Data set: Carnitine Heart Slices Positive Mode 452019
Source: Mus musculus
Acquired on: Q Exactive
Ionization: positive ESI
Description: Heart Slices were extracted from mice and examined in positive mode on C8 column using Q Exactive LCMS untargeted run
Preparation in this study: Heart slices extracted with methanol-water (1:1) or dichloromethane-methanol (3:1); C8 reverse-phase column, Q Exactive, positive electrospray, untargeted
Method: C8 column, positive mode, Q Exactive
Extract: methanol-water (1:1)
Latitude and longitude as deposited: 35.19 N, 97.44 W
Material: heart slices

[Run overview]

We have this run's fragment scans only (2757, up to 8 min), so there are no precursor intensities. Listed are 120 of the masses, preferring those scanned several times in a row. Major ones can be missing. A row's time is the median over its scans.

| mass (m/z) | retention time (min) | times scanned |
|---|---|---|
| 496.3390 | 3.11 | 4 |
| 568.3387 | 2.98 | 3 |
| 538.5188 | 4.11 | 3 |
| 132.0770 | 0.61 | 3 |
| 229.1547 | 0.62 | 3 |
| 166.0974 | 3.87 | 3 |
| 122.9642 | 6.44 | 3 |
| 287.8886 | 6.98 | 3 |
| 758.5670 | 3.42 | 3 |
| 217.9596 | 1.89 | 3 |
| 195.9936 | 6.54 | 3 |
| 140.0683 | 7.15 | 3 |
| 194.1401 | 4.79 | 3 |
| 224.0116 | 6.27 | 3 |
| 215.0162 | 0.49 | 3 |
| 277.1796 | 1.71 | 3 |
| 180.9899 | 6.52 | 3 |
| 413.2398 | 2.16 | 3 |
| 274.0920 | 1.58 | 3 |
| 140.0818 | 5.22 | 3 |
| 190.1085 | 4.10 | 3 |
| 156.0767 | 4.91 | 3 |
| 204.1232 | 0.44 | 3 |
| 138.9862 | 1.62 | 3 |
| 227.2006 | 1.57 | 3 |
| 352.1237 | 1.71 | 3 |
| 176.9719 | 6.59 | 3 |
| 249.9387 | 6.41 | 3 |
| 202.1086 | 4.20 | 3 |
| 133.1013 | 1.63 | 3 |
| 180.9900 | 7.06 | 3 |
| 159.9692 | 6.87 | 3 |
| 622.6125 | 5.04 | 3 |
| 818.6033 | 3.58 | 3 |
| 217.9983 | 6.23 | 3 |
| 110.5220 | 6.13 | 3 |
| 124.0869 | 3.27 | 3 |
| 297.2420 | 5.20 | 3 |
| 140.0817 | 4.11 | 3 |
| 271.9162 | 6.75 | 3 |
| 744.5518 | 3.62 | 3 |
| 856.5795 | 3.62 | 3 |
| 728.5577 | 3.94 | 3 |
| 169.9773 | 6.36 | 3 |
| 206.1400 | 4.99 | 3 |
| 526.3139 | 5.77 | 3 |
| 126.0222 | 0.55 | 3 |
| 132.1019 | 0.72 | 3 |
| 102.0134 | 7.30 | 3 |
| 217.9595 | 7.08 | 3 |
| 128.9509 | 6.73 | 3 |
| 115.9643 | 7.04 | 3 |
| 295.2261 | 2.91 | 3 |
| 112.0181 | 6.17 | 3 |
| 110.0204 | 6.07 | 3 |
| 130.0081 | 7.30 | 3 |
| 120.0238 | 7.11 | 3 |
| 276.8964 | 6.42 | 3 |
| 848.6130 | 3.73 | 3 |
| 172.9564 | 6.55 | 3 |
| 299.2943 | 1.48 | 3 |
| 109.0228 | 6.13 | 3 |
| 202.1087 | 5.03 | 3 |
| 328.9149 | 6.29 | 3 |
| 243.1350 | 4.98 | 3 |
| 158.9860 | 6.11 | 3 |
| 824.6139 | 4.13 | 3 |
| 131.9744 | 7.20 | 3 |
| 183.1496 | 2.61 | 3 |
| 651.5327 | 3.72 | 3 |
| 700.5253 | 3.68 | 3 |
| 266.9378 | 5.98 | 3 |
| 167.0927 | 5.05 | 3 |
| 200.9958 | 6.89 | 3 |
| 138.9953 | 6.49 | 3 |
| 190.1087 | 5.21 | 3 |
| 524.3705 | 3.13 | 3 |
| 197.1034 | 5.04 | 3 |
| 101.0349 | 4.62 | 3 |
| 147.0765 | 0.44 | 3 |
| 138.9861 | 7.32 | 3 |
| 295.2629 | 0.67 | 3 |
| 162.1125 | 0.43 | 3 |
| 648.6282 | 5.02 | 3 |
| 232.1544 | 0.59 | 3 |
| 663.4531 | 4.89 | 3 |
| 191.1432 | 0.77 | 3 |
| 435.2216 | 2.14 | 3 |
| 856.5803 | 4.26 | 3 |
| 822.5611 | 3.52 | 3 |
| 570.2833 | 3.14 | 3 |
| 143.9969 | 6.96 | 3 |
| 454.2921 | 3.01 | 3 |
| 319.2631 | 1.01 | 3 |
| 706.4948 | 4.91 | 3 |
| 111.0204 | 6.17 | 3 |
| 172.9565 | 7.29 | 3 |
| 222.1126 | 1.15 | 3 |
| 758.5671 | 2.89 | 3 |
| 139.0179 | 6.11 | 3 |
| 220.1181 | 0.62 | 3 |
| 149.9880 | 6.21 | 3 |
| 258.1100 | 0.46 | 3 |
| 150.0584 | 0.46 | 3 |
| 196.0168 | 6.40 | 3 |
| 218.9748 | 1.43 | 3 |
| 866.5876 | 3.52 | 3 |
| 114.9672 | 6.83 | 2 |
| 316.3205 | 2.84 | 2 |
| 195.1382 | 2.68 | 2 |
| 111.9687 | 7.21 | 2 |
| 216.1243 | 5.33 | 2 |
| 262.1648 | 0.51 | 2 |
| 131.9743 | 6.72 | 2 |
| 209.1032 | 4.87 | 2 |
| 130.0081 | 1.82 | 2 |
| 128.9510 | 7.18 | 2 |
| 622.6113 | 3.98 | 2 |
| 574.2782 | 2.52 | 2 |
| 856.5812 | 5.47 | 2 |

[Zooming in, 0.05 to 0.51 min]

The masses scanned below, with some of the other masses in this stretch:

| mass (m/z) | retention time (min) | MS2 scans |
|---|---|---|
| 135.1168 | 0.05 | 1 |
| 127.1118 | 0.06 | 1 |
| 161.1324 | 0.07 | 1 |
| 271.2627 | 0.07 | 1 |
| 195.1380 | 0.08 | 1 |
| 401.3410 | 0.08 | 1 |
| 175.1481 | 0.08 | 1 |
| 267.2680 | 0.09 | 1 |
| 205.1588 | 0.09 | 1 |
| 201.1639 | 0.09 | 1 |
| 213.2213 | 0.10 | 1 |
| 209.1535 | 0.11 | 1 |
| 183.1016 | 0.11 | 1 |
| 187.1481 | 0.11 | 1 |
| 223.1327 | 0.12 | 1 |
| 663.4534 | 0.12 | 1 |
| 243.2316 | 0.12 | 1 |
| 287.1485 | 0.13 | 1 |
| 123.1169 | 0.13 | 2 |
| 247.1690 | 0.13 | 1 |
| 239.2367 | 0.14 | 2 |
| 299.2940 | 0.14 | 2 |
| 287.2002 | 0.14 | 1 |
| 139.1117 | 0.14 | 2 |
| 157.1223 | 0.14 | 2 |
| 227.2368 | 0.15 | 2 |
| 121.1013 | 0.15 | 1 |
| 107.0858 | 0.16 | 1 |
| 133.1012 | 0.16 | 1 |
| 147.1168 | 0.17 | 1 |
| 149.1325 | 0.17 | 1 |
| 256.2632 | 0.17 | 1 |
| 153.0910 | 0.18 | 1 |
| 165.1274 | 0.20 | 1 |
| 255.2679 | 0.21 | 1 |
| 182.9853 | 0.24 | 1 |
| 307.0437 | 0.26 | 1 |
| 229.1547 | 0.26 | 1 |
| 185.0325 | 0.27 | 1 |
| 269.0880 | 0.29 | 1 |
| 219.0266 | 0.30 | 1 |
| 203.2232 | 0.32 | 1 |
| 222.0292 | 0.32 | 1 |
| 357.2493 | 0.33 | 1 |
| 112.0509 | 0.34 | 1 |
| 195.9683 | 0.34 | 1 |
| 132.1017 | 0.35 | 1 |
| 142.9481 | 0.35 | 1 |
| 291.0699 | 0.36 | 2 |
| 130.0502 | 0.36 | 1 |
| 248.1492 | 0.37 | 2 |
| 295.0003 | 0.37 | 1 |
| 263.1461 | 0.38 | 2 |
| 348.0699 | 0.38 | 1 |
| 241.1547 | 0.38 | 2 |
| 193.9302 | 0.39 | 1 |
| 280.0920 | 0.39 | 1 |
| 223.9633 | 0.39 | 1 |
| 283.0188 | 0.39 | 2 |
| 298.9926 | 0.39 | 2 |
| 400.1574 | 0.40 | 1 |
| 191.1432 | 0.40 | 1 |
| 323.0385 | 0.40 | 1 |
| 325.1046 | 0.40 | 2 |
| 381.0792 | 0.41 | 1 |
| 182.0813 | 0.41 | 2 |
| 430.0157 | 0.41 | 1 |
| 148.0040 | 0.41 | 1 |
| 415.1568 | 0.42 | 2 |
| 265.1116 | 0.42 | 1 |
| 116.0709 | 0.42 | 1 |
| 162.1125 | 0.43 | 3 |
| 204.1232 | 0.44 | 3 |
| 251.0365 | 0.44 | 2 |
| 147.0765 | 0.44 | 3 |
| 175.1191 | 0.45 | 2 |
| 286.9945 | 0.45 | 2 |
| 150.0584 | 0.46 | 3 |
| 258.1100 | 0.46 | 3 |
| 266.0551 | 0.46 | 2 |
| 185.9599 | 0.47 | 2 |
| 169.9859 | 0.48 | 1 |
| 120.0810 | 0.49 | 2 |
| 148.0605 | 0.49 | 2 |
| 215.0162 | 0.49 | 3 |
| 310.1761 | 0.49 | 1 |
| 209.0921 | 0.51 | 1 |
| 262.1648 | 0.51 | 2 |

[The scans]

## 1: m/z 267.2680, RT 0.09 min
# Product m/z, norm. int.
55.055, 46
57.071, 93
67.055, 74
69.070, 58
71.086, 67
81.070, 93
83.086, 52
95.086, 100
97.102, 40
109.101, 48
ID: Composition C18H35O+; not identified further. Likely class: Fatty Acyls.
Assigned peaks: 55.055 C4H7+ | 57.071 C4H9+ | 67.055 C5H7+ | 69.070 C5H9+ | 71.086 C5H11+ | 81.070 C6H9+ | 83.086 C6H11+ | 95.086 C7H11+ | 97.102 C7H13+ | 109.101 C8H13+

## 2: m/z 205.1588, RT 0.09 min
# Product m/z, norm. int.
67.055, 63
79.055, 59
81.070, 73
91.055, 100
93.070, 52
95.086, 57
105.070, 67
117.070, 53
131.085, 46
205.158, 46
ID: Composition C14H21O+; not identified further.
Assigned peaks: 67.055 C5H7+ | 79.055 C6H7+ | 81.070 C6H9+ | 91.055 C7H7+ | 93.070 C7H9+ | 95.086 C7H11+ | 105.070 C8H9+ | 117.070 C9H9+ loss of C5H12O | 131.085 C10H11+ loss of C4H10O | 205.158 precursor

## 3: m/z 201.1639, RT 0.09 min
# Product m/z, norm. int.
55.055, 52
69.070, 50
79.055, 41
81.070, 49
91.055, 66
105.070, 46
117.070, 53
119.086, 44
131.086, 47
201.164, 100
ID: Composition C15H21+; not identified further.
Assigned peaks: 55.055 C4H7+ | 69.070 C5H9+ | 79.055 C6H7+ | 81.070 C6H9+ | 91.055 C7H7+ | 105.070 C8H9+ loss of C7H12 | 117.070 C9H9+ loss of C6H12 | 119.086 C9H11+ loss of C6H10 | 131.086 C10H11+ loss of C5H10 | 201.164 precursor

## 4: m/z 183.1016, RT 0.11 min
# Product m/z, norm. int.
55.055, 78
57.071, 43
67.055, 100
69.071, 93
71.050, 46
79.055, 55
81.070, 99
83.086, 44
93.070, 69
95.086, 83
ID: Ion formula probably C10H15O3+.
Assigned peaks: 55.055 C4H7+ | 57.071 C4H9+ | 67.055 C5H7+ | 69.071 C5H9+ | 71.050 C4H7O+ | 79.055 C6H7+ | 81.070 C6H9+ | 83.086 C6H11+ | 93.070 C7H9+ loss of C3H6O3 | 95.086 C7H11+ loss of C3H4O3

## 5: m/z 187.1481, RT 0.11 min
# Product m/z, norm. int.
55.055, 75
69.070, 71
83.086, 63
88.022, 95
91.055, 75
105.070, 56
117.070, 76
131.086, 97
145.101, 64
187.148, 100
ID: Ion formula probably C14H19+.
Assigned peaks: 55.055 C4H7+ | 69.070 C5H9+ | 83.086 C6H11+ | 91.055 C7H7+ loss of C7H12 | 105.070 C8H9+ loss of C6H10 | 117.070 C9H9+ loss of C5H10 | 131.086 C10H11+ loss of C4H8 | 145.101 C11H13+ loss of C3H6 | 187.148 precursor

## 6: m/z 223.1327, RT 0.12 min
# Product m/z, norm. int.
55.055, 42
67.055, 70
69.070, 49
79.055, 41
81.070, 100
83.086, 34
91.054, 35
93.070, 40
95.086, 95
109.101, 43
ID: Ion formula probably C13H19O3+.
Assigned peaks: 55.055 C4H7+ | 67.055 C5H7+ | 69.070 C5H9+ | 79.055 C6H7+ | 81.070 C6H9+ | 83.086 C6H11+ | 91.054 C7H7+ | 93.070 C7H9+ | 95.086 C7H11+ | 109.101 C8H13+

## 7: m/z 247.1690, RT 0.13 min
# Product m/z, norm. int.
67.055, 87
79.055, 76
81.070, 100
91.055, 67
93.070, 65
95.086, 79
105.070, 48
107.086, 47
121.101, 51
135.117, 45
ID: Composition C16H23O2+; not identified further.
Assigned peaks: 67.055 C5H7+ | 79.055 C6H7+ | 81.070 C6H9+ | 91.055 C7H7+ | 93.070 C7H9+ | 95.086 C7H11+ | 105.070 C8H9+ | 107.086 C8H11+ | 121.101 C9H13+ | 135.117 C10H15+

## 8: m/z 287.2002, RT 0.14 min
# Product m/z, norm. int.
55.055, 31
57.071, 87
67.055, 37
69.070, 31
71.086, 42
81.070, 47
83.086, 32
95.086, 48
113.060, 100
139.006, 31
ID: Composition C19H27O2+; not identified further.
Assigned peaks: 55.055 C4H7+ | 57.071 C4H9+ | 67.055 C5H7+ | 69.070 C5H9+ | 71.086 C5H11+ | 81.070 C6H9+ | 83.086 C6H11+ | 95.086 C7H11+ | 113.060 C6H9O2+

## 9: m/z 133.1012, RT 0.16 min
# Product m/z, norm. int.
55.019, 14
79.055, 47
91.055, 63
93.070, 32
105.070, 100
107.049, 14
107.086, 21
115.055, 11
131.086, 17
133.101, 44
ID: Composition C10H13+; not identified further. Possibly formed in the source.
Assigned peaks: 79.055 C6H7+ loss of C4H6 | 91.055 C7H7+ loss of C3H6 | 93.070 C7H9+ loss of C3H4 | 105.070 C8H9+ loss of C2H4 | 107.086 C8H11+ loss of C2H2 | 133.101 precursor

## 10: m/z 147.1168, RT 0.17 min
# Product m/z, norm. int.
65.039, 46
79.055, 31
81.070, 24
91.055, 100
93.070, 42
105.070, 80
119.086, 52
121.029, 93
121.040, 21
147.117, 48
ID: Composition C11H15+; not identified further.
Assigned peaks: 65.039 C5H5+ loss of C6H10 | 79.055 C6H7+ loss of C5H8 | 81.070 C6H9+ loss of C5H6 | 91.055 C7H7+ loss of C4H8 | 93.070 C7H9+ loss of C4H6 | 105.070 C8H9+ loss of C3H6 | 119.086 C9H11+ loss of C2H4 | 147.117 precursor

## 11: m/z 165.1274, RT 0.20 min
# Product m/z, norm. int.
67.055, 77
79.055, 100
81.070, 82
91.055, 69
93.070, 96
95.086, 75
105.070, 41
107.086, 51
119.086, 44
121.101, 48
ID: Composition C11H17O+; not identified further.
Assigned peaks: 67.055 C5H7+ loss of C6H10O | 79.055 C6H7+ loss of C5H10O | 81.070 C6H9+ loss of C5H8O | 91.055 C7H7+ loss of C4H10O | 93.070 C7H9+ loss of C4H8O | 95.086 C7H11+ loss of C4H6O | 105.070 C8H9+ loss of C3H8O | 107.086 C8H11+ loss of C3H6O | 119.086 C9H11+ loss of C2H6O | 121.101 C9H13+ loss of C2H4O

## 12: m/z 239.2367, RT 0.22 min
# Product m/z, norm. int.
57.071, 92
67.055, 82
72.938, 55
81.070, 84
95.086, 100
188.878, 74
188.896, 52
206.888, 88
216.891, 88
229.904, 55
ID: Ion formula probably C16H31O+. Some main peaks are unassigned, so the spectrum may be mixed.

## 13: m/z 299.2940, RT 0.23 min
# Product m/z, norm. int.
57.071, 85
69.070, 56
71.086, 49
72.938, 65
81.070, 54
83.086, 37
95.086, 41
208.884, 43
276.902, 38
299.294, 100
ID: Likely formula C19H38O2 ([M+H]+, ion C19H39O2+).

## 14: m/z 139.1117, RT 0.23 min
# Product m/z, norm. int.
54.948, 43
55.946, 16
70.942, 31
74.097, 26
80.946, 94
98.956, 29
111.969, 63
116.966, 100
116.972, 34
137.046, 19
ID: Likely inorganic or metal-containing ion.

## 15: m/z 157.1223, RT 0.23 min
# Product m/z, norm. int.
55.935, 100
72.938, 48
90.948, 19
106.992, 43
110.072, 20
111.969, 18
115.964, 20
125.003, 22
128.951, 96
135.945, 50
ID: Ion formula probably C9H17O2+. A better scan would help confirm this. Some main peaks are unassigned, so the spectrum may be mixed.

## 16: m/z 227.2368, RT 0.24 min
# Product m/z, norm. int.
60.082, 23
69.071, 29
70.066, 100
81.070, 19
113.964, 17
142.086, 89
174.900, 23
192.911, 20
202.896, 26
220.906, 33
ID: Low-mass fragments fit 69.071 C5H9+. Formula: undetermined. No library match.

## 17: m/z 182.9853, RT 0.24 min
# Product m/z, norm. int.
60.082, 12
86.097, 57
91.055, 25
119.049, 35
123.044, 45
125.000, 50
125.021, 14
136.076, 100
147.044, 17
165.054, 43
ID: Probably not a sample metabolite as such: iron adduct ion, FeC5H7N2O2+. A better scan would help confirm this.

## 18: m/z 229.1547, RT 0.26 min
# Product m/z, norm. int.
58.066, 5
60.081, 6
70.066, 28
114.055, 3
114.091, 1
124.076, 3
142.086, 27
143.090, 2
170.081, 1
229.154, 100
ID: [M]+ of C11H21N2O3, probably Tmap, CC(C(=O)N1CCCC1C(=O)[O-])[N+](C)(C)C.
Chance of each structure for C11H20N2O3 [M]+: Tmap, CC(C(=O)N1CCCC1C(=O)[O-])[N+](C)(C)C, p=0.70 | something else, p=0.30
Assigned peaks: 58.066 C3H8N+ | 60.081 C3H10N+ protonated trimethylamine | 70.066 C4H8N+ pyrrolinium (proline/pyrrolidine immonium) | 114.055 C5H8NO2+ | 114.091 C6H12NO+ | 124.076 C7H10NO+ | 142.086 C7H12NO2+ loss of C4H9NO | 170.081 C8H12NO3+ loss of C3H9N | 229.154 precursor

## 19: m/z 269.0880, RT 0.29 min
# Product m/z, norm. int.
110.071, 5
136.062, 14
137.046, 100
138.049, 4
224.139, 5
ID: [M+H]+ of C10H12N4O5, probably Inosine, O=c1nc[nH]c2c1ncn2C1OC(CO)C(O)C1O. Likely class: Purine nucleosides.
Chance of each structure for C10H12N4O5 [M+H]+: Inosine, O=c1nc[nH]c2c1ncn2C1OC(CO)C(O)C1O, p=0.89 | something else, p=0.11
Assigned peaks: 110.071 C5H8N3+ | 137.046 C5H5N4O+ (*n1cnc2c(=O)nc[nH]c21)

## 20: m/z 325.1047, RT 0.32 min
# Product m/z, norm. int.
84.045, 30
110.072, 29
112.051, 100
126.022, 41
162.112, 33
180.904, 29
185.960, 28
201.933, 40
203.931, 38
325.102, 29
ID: Low-mass fragments fit 112.051 C4H6N3O+, 110.072 C5H8N3+, 84.045 C4H6NO+. Formula: undetermined. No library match.

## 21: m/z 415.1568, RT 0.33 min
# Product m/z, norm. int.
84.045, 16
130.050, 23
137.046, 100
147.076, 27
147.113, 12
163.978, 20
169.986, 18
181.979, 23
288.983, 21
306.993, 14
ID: Low-mass fragments fit 147.113 C6H15N2O2+, 147.076 C5H11N2O3+, 130.050 C5H8NO3+, 84.045 C4H6NO+. Formula: undetermined. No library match.

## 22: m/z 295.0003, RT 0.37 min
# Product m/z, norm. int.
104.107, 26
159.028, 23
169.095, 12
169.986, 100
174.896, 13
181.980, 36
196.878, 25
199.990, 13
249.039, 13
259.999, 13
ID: Formula: undetermined. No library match.

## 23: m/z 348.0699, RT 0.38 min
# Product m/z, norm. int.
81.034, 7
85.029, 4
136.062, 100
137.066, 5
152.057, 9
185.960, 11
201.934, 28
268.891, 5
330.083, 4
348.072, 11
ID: [M+H]+ of C10H14N5O7P; probably 3'-AMP, Nc1ncnc2c1ncn2C1OC(CO)C(OP(=O)(O)O)C1O or a near isomer. Likely class: Purine nucleotides.
Assigned peaks: 81.034 C5H5O+ | 85.029 C4H5O2+ | 348.072 precursor

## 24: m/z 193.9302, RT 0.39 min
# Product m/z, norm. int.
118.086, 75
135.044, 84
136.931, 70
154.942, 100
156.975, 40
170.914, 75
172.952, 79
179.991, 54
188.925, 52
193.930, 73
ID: Probably not a sample metabolite as such: iron adduct ion, FeC3H5NO3Cl+. A better scan would help confirm this.

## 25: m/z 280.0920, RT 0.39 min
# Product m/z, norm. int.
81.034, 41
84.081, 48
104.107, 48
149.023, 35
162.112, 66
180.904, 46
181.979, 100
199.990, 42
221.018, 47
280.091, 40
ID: Composition C8H20NNaO6P+; not identified further. A better scan would help confirm this.

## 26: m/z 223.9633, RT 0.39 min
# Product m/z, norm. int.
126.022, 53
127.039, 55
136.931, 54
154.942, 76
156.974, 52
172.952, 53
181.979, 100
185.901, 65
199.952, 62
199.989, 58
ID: Formula: undetermined. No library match.

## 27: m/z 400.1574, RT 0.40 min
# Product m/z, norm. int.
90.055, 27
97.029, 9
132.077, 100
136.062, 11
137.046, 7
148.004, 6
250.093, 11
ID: Low-mass fragments fit 97.029 C5H5O2+, 90.055 C3H8NO2+. Formula: undetermined. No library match.

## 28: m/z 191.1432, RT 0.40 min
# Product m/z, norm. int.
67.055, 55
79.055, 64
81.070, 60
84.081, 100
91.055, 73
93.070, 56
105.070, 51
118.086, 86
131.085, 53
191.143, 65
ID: Low-mass fragments fit 131.085 C10H11+, 105.070 C8H9+, 93.070 C7H9+, 91.055 C7H7+, 81.070 C6H9+, 79.055 C6H7+, 67.055 C5H7+. Formula: undetermined. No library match.

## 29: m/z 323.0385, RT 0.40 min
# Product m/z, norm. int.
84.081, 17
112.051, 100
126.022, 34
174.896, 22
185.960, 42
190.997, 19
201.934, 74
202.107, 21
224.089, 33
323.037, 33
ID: Mass differences fit C5H8O4 to 190.997. Low-mass fragments fit 112.051 C4H6N3O+, 84.081 C5H10N+. Formula: undetermined. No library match.

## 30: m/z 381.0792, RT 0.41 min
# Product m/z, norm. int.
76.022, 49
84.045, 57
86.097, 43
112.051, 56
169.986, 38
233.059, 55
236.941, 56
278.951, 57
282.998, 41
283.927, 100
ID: Likely inorganic or metal-containing ion. A better scan would help confirm this.

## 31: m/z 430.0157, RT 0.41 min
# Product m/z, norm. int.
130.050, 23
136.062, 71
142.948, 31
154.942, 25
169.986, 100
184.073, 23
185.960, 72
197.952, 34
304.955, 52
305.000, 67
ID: Low-mass fragments fit 130.050 C5H8NO3+. Formula: undetermined. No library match.

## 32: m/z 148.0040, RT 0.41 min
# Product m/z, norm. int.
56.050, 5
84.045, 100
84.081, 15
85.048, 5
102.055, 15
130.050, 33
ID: Ion formula probably C2H7NNaO3S+. The call may need more than this one scan. Some main peaks are unassigned, so the spectrum may be mixed.

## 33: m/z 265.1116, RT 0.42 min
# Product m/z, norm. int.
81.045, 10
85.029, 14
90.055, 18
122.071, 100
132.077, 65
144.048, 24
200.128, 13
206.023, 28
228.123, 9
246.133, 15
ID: Composition C12H17N4OS+; not identified further. Some main peaks are unassigned, so the spectrum may be mixed.

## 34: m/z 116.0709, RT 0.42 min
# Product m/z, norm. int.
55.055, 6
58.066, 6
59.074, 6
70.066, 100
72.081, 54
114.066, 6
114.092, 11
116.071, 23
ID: Tentatively Proline, O=C(O)C1CCCN1 (C5H9NO2, [M+H]+). Likely class: Carboxylic acids and derivatives.
Chance of each structure for C5H9NO2 [M+H]+: Proline, O=C(O)C1CCCN1, p=0.67 | 2-imino-3-methylbutanoic acid, CC(C)C(=N)C(=O)O, p=0.04 | 2-(prop-1-enylamino)acetic acid, CC=CNCC(=O)O, p=0.03 | something else, p=0.26
Assigned peaks: 55.055 C4H7+ loss of CH3NO2 | 58.066 C3H8N+ loss of C2H2O2 | 70.066 C4H8N+ loss of CH2O2 | 72.081 C4H10N+ loss of CO2

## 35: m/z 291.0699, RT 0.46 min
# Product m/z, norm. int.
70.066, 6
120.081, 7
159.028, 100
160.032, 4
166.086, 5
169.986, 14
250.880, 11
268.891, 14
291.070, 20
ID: Comes out with scan 19, and together they fit one molecule, C10H12N4O5, as [M+H]+ there and [M+Na]+ here. [M+Na]+ of C10H12N4O5, probably Inosine, O=c1nc[nH]c2c1ncn2C1OC(CO)C(O)C1O. Likely class: Purine nucleosides.
Chance of each structure for C10H12N4O5 [M+Na]+: Inosine, O=c1nc[nH]c2c1ncn2C1OC(CO)C(O)C1O, p=0.81 | something else, p=0.19
Assigned peaks: 70.066 C4H8N+ | 120.081 C8H10N+ | 159.028 C5H4N4NaO+ | 166.086 C9H12NO2+ | 291.070 precursor

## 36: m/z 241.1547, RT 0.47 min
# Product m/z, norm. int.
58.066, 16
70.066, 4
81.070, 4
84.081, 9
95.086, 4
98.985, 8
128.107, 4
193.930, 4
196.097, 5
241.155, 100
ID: Ion formula probably C12H21N2O3+. A better scan would help confirm this.
Assigned peaks: 58.066 C3H8N+ | 70.066 C4H8N+ | 81.070 C6H9+ | 84.081 C5H10N+ | 95.086 C7H11+ | 128.107 C7H14NO+ | 196.097 C10H14NO3+ loss of C2H7N | 241.155 precursor

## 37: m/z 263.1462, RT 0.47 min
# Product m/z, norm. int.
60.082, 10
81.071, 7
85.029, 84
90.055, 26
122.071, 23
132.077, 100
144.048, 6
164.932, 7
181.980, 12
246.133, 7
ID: Tentatively Creatine, CN(CC(=O)O)C(=N)N (C4H9N3O2, [2M+H]+). This ion alone may not settle the call.
Assigned peaks: 60.082 C3H10N+ | 85.029 C4H5O2+ | 90.055 C3H8NO2+ | 122.071 C6H8N3+ | 132.077 C4H10N3O2+

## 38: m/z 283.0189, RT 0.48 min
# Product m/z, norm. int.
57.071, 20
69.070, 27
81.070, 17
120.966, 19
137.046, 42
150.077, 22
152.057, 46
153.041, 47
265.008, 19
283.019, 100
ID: Likely formula C6H13O9P ([M+Na]+, ion C6H13NaO9P+).

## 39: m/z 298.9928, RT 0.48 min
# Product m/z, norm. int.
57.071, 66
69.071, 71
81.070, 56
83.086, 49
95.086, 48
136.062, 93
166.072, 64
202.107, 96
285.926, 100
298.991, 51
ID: Appears at about the same time as scan 38, and together they fit one molecule, C6H13O9P, as [M+Na]+ there and [M+K]+ here. Without that clue: Low-mass fragments fit 95.086 C7H11+, 83.086 C6H11+, 81.070 C6H9+, 69.071 C5H9+, 57.071 C4H9+. Formula: undetermined. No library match.

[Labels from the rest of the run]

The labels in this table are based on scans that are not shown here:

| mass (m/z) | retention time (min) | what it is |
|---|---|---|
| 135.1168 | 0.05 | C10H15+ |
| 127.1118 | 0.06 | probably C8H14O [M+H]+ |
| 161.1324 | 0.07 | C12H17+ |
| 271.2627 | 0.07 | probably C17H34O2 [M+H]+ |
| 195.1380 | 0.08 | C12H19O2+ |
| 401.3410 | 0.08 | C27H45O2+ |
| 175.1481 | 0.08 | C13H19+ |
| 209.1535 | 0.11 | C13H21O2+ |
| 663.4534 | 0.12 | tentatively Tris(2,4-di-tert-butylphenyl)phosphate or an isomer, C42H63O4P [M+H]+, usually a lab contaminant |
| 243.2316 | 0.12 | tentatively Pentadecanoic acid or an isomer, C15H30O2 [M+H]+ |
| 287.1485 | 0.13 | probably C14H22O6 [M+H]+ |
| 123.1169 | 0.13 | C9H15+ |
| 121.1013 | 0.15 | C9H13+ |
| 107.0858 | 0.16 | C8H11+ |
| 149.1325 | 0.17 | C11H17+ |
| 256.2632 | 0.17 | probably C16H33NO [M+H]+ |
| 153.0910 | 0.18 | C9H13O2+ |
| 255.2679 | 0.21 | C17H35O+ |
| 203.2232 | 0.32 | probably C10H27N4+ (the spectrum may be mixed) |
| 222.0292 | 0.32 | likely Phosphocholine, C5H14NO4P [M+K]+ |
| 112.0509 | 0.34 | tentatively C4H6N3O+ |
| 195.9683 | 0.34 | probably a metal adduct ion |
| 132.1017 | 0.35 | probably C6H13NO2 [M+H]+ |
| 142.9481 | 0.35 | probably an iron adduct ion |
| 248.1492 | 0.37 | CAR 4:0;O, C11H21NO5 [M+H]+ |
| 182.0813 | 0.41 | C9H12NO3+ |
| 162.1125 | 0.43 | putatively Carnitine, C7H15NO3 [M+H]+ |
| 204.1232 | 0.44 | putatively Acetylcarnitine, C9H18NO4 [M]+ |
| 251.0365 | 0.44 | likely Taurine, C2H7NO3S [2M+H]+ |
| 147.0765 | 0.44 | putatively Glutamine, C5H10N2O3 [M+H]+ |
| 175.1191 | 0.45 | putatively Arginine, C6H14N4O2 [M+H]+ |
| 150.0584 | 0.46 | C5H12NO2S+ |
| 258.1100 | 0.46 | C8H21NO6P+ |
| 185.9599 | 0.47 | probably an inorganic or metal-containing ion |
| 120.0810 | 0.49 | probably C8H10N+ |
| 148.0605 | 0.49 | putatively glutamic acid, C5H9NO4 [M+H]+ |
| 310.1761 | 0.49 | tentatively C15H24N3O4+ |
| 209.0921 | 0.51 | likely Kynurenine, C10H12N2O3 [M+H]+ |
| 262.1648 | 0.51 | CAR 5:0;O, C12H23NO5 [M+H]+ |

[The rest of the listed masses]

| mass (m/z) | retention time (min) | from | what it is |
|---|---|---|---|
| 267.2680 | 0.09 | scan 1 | C18H35O+ |
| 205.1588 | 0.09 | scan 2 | C14H21O+ |
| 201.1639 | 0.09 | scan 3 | C15H21+ |
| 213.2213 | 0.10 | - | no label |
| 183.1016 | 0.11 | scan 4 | tentatively C10H15O3+ |
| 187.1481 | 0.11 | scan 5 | tentatively C14H19+ |
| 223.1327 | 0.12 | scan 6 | tentatively C13H19O3+ |
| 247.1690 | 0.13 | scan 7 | C16H23O2+ |
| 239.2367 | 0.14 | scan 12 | tentatively C16H31O+ (the spectrum may be mixed) |
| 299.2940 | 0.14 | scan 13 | probably C19H38O2 [M+H]+ |
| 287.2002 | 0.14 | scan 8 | C19H27O2+ |
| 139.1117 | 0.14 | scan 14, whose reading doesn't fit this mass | no label |
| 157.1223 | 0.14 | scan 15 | tentatively C9H17O2+ (the spectrum may be mixed) |
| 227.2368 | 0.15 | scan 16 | no label |
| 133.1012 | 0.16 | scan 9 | C10H13+ |
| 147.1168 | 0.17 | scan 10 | C11H15+ |
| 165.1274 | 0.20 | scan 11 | C11H17O+ |
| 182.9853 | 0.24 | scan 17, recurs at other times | probably an iron adduct ion (perhaps background, or a peak's tail) |
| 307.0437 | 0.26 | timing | probably [M+K]+ of the molecule that gives 269.0880 (likely Inosine) |
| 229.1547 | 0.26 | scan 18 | likely Tmap, C11H21N2O3 [M]+ |
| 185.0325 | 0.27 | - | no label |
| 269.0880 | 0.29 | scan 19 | likely Inosine, C10H12N4O5 [M+H]+ |
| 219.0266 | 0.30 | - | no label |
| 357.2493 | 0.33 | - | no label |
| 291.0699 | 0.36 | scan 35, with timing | probably [M+Na]+ of the molecule that gives 269.0880 (likely Inosine) |
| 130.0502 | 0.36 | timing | probably [M+H-NH3]+ of the molecule that gives 147.0765 (putatively Glutamine) |
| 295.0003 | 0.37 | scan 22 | no label |
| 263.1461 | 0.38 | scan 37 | tentatively Creatine, C4H9N3O2 [2M+H]+ |
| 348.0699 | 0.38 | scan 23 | likely 3'-AMP or an isomer, C10H14N5O7P [M+H]+ |
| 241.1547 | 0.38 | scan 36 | tentatively C12H21N2O3+ |
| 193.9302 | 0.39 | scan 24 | probably an iron adduct ion |
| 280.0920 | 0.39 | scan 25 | probably C8H20NNaO6P+ |
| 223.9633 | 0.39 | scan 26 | no label |
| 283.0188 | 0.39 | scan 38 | probably C6H13O9P [M+Na]+ |
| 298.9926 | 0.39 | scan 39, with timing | probably [M+K]+ of the molecule that gives 283.0188 (C6H13O9P) |
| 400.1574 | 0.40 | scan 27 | no label |
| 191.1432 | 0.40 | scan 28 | no label |
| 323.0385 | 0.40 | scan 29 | no label |
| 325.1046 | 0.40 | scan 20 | no label |
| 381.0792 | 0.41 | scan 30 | probably an inorganic or metal-containing ion |
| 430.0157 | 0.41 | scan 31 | no label |
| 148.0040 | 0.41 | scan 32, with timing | probably [M+Na]+ of the molecule that gives 251.0365 (likely Taurine) |
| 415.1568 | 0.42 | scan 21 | no label |
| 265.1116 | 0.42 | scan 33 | probably C12H17N4OS+ (the spectrum may be mixed) |
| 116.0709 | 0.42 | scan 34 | tentatively Proline, C5H9NO2 [M+H]+ |
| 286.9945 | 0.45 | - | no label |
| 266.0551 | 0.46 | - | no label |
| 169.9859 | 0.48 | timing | probably [M+2Na-H]+ of the molecule that gives 251.0365 (likely Taurine) |
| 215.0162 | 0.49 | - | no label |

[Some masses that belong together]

- At 0.29 min, 3 masses probably come from one molecule, likely Inosine (C10H12N4O5): 269.0880 [M+H]+, 291.0699 [M+Na]+ and 307.0437 [M+K]+.
- At 0.39 min, 2 masses probably come from one molecule, C6H13O9P: 283.0188 [M+Na]+ and 298.9926 [M+K]+.
- At 0.44 min, 3 masses probably come from one molecule, likely Taurine (C2H7NO3S): 251.0365 [2M+H]+, 148.0040 [M+Na]+ and 169.9859 [M+2Na-H]+.
- At 0.44 min, 2 masses probably come from one molecule, putatively Glutamine (C5H10N2O3): 147.0765 [M+H]+ and 130.0502 [M+H-NH3]+.